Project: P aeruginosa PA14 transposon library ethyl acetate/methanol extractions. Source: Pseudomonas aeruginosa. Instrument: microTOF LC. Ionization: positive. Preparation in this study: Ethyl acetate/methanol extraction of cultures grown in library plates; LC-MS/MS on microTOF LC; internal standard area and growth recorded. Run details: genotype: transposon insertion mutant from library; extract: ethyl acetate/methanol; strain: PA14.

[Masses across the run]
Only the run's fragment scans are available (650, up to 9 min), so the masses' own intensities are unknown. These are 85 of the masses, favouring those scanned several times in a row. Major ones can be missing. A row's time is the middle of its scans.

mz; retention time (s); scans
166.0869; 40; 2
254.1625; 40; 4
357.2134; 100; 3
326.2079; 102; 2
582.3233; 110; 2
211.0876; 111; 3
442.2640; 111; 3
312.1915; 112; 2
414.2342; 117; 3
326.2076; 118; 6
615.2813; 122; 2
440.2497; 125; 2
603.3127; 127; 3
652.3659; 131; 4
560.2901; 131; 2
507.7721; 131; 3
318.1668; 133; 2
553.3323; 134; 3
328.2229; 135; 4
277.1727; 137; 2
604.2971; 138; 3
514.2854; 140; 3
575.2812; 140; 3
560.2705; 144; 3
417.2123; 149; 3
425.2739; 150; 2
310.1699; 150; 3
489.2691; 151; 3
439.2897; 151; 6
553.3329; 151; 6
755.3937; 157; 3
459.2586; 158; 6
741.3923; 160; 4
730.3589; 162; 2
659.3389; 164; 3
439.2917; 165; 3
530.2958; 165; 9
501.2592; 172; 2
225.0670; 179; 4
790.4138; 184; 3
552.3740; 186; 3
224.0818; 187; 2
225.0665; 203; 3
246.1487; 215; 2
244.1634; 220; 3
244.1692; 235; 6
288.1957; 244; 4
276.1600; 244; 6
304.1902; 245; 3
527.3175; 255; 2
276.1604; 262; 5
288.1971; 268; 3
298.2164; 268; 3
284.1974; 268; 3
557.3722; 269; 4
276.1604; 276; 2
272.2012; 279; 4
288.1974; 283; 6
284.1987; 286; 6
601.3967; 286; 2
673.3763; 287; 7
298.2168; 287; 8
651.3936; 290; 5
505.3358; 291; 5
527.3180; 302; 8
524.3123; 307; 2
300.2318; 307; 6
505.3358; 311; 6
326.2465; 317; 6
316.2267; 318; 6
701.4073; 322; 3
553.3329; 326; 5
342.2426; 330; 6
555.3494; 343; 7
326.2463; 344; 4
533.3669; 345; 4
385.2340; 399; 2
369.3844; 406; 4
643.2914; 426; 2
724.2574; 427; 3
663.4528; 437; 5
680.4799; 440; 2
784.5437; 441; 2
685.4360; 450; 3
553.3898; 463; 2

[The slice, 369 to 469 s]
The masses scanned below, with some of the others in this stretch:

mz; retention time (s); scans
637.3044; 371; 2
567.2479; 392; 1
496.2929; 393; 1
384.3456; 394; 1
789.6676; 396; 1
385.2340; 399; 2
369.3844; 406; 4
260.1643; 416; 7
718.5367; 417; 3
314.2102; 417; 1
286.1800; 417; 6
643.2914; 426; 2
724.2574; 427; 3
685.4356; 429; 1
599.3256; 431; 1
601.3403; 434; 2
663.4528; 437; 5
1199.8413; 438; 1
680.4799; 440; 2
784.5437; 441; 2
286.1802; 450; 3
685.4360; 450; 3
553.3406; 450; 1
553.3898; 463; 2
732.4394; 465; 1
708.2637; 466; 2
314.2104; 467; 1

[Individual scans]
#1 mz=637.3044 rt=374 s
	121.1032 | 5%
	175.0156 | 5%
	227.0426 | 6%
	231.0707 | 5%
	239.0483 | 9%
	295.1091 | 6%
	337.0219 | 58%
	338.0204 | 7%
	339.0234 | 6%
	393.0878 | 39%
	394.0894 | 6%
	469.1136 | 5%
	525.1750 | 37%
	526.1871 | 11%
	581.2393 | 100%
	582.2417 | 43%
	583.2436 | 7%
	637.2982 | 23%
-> Best ion formula, uncertain: C33H51O8P2+. Confidence 0.58.
Peaks:
- 175.0156 C6H8O4P+
- 393.0878 C15H23O8P2+
- 469.1136 C21H27O8P2+
- 525.1750 C25H35O8P2+
- 581.2393 C29H43O8P2+
- 637.2982 precursor
Candidates for C33H50O8P2 [M+H]+, with the chance of each:
- CC(C)(C)c1ccc(OP2(=O)OCC3(CO2)COP(=O)(Oc2ccc(C(C)(C)C)cc2C(C)(C)C)OC3)c(C(C)(C)C)c1 0.47
- none of these 0.53

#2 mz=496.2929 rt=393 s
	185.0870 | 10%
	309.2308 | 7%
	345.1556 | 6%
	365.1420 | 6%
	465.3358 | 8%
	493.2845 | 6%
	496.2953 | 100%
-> Best ion formula, uncertain: C28H44NNaO3P+. This ion alone may not settle the call.

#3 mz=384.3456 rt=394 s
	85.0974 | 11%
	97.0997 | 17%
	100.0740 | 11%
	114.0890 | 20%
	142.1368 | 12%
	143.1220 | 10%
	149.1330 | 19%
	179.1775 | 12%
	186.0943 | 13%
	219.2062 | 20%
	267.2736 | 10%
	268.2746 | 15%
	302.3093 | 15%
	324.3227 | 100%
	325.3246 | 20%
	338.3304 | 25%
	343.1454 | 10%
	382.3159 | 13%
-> Best ion formula, uncertain: C23H46NO3+. Confidence 0.55.
Peaks:
- 97.0997 C7H13+
- 100.0740 C5H10NO+
- 149.1330 C11H17+
- 179.1775 C13H23+
- 324.3227 C21H42NO+
Candidates for C23H45NO3 [M+H]+, with the chance of each:
- [1-(octadecylamino)-1-oxopropan-2-yl] acetate, CCCCCCCCCCCCCCCCCCNC(=O)C(C)OC(C)=O 0.06
- methyl 4-(octadecylamino)-4-oxobutanoate, CCCCCCCCCCCCCCCCCCNC(=O)CCC(=O)OC 0.05
- none of these 0.89

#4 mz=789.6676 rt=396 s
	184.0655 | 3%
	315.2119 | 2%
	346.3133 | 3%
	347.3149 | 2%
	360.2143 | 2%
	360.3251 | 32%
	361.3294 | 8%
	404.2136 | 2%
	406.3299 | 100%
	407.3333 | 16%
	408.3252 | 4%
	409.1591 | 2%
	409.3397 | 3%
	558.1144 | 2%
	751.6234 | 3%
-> Best ion formula, uncertain: C46H90N2NaO6+. Confidence 0.51.

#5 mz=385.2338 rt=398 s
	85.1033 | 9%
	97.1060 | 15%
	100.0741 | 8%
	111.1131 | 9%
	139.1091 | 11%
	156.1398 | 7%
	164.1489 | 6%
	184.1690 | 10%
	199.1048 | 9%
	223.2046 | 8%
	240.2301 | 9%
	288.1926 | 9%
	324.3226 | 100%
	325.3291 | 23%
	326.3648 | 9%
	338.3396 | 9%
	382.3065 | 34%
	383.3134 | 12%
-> Best ion formula, uncertain: C19H33N2O6+. This spectrum alone may not be enough to confirm it. Some main peaks are unassigned, so the spectrum may be mixed.

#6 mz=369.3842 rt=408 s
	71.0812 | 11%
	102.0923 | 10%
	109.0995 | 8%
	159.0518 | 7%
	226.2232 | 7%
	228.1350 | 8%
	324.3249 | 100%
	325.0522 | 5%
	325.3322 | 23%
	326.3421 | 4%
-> Best ion formula, uncertain: C23H49N2O+. Confidence 0.80.
Peaks:
- 102.0923 C5H12NO+
- 109.0995 C8H13+
- 324.3249 C21H42NO+
- 326.3421 C21H44NO+
Candidates for C23H48N2O [M+H]+, with the chance of each:
- Stearamidopropyl dimethylamine, CCCCCCCCCCCCCCCCCC(=O)NCCCN(C)C 0.33
- N-[3-(dimethylamino)propyl]-16-methylheptadecanamide, CC(C)CCCCCCCCCCCCCCC(=O)NCCCN(C)C 0.16
- N-[1-(dimethylamino)propan-2-yl]octadecanamide, CCCCCCCCCCCCCCCCCC(=O)NC(C)CN(C)C 0.03
- none of these 0.48

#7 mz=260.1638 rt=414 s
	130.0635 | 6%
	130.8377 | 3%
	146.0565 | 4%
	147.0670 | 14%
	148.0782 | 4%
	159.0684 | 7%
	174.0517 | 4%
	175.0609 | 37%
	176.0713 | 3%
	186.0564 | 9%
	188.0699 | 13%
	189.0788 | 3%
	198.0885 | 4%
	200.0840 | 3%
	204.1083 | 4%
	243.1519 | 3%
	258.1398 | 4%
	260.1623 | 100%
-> Ion C16H22NO2+, likely [M+H]+ of C16H21NO2; structure open. Confidence 0.76.
Peaks:
- 130.0635 C9H8N+
- 176.0713 C10H10NO2+
- 188.0699 C11H10NO2+
- 260.1623 precursor
Candidates for C16H21NO2 [M+H]+, with the chance of each:
- 2-heptyl-3-hydroxy-4(1H)-Quinolone, CCCCCCCc1nc2ccccc2c(O)c1O 0.17
- none of these 0.83

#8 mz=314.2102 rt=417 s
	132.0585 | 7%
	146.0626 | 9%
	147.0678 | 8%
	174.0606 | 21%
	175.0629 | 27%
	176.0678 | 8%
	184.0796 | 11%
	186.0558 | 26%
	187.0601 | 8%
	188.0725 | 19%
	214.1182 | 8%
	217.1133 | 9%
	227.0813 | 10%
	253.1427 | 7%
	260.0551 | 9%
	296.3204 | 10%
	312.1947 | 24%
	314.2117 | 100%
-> Best ion formula, uncertain: C20H28NO2+.

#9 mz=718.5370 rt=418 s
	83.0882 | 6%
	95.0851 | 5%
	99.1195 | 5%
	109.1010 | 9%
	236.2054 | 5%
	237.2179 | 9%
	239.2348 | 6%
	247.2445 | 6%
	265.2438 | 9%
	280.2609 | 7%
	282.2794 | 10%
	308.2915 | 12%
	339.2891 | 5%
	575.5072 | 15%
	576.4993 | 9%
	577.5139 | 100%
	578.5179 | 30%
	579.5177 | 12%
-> Ion C39H77NO8P+, likely [M+H]+ of C39H76NO8P; structure open. Confidence 0.97.
Peaks:
- 95.0851 C7H11+
- 109.1010 C8H13+
- 239.2348 C16H31O+
- 247.2445 C18H31+
- 280.2609 C18H34NO+
- 282.2794 C18H36NO+
- 308.2915 C20H38NO+
- 339.2891 C21H39O3+
- 575.5072 C37H67O4+
- 576.4993 C36H66NO4+

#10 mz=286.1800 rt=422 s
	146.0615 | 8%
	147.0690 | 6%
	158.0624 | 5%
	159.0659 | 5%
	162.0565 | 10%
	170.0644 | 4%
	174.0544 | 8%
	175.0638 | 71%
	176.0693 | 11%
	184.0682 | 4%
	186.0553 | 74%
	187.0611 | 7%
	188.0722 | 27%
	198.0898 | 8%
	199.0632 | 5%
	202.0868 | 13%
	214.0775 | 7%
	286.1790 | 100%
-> Likely calcium adduct ion: CaC15H29NNa+. Confidence 0.79.

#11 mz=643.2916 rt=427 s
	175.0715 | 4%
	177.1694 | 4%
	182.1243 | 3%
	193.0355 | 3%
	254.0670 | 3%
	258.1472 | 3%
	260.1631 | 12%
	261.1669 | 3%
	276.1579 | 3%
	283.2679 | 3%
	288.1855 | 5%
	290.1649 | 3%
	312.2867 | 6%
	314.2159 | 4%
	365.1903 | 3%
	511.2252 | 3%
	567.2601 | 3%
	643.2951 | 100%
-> Ion formula C33H50NaO7P2+; adduct and structure open. This ion alone may not settle the call.

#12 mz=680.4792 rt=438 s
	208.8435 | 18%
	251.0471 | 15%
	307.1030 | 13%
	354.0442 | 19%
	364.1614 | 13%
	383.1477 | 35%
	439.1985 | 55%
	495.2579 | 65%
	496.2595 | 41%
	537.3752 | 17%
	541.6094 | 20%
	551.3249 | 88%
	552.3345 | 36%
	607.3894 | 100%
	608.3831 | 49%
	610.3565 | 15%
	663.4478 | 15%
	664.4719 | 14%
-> Best ion formula, uncertain: C42H67NO4P+. Confidence 0.85.
Peaks:
- 439.1985 C26H32O4P+
- 496.2595 C29H39NO4P+
- 551.3249 C34H48O4P+
- 607.3894 C38H56O4P+
- 608.3831 C37H55NO4P+
- 663.4478 C42H64O4P+

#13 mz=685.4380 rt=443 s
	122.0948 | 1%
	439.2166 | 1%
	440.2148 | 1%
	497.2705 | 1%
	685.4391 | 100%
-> Best ion formula, uncertain: C42H63NaO4P+. This ion alone may not settle the call. Confidence 0.74.

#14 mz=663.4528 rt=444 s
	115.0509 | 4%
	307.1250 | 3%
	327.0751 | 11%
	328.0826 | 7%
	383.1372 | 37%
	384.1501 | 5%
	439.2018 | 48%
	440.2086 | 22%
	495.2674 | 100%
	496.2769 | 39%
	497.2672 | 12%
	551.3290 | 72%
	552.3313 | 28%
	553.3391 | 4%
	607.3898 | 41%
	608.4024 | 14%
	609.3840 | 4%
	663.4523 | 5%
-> Likely Tris(2,4-di-tert-butylphenyl)phosphate, CC(C)(C)c1ccc(OP(=O)(Oc2ccc(C(C)(C)C)cc2C(C)(C)C)Oc2ccc(C(C)(C)C)cc2C(C)(C)C)c(C(C)(C)C)c1 (C42H63O4P, [M+H]+). Confidence 0.87.
Peaks:
- 327.0751 C18H16O4P+
- 383.1372 C22H24O4P+
- 439.2018 C26H32O4P+
- 495.2674 C30H40O4P+
- 551.3290 C34H48O4P+
- 553.3391 C34H50O4P+
- 607.3898 C38H56O4P+
- 663.4523 precursor
Candidates for C42H63O4P [M+H]+, with the chance of each:
- Tris(2,4-di-tert-butylphenyl)phosphate, CC(C)(C)c1ccc(OP(=O)(Oc2ccc(C(C)(C)C)cc2C(C)(C)C)Oc2ccc(C(C)(C)C)cc2C(C)(C)C)c(C(C)(C)C)c1 0.87
- none of these 0.13

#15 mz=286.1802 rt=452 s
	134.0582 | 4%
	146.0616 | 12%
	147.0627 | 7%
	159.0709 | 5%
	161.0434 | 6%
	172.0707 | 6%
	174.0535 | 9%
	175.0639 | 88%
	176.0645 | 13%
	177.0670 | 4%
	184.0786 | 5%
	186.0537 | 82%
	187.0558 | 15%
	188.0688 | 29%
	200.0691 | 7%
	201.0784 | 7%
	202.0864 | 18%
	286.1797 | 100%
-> Likely calcium adduct ion: CaC15H29NNa+. Confidence 0.79.

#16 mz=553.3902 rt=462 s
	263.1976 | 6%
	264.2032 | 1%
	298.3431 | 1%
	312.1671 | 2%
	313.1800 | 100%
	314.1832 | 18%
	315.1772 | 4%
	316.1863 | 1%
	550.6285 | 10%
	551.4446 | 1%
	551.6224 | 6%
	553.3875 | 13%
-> Likely CCCCCCCCCCCCOC(=O)CCSCCC(=O)OCCCCCCC(O)CCCCC or a close isomer (C30H58O5S, [M+Na]+). This ion alone may not settle the call. Confidence 0.83.

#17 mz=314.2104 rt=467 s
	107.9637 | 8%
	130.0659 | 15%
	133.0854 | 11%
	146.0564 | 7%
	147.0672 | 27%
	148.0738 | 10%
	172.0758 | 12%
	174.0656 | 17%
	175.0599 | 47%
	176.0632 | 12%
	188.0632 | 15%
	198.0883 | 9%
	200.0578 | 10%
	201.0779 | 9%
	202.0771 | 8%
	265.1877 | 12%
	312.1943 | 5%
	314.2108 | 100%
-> Best ion formula, uncertain: C20H28NO2+.

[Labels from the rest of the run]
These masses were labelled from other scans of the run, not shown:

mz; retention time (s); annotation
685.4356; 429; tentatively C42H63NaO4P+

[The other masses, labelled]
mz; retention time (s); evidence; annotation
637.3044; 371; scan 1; tentatively C33H51O8P2+
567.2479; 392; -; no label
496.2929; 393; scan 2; tentatively C28H44NNaO3P+
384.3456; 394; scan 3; tentatively C23H46NO3+
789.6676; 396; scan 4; tentatively C46H90N2NaO6+
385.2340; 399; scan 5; tentatively C19H33N2O6+ (the spectrum may be mixed)
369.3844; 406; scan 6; tentatively C23H49N2O+
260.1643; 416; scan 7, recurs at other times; probably C16H21NO2 [M+H]+ (perhaps background, or a peak's tail)
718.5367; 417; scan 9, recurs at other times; probably C39H76NO8P [M+H]+ (perhaps background, or a peak's tail)
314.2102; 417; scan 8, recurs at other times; tentatively C20H28NO2+ (perhaps background, or a peak's tail)
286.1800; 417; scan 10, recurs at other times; probably a calcium adduct ion (perhaps background, or a peak's tail)
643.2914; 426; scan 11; probably C33H50NaO7P2+
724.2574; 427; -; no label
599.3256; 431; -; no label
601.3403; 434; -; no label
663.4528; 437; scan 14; likely Tris(2,4-di-tert-butylphenyl)phosphate, C42H63O4P [M+H]+, usually a lab contaminant
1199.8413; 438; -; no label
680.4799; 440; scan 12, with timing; probably [M+NH4]+ of the molecule that gives 663.4528 (likely Tris(2,4-di-tert-butylphenyl)phosphate), usually a lab contaminant
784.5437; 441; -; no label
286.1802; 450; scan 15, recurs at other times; probably a calcium adduct ion (perhaps background, or a peak's tail)
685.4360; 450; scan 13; tentatively C42H63NaO4P+
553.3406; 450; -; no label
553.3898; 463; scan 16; likely CCCCCCCCCCCCOC(=O)CCSCCC(=O)OCCCCCCC(O)CCCCC or an isomer, C30H58O5S [M+Na]+, usually a lab contaminant
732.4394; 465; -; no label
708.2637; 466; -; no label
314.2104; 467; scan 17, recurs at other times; tentatively C20H28NO2+ (perhaps background, or a peak's tail)

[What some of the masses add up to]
- At 437 s, 2 masses probably come from one molecule, likely Tris(2,4-di-tert-butylphenyl)phosphate (C42H63O4P), usually a lab contaminant: 663.4528 [M+H]+ and 680.4799 [M+NH4]+.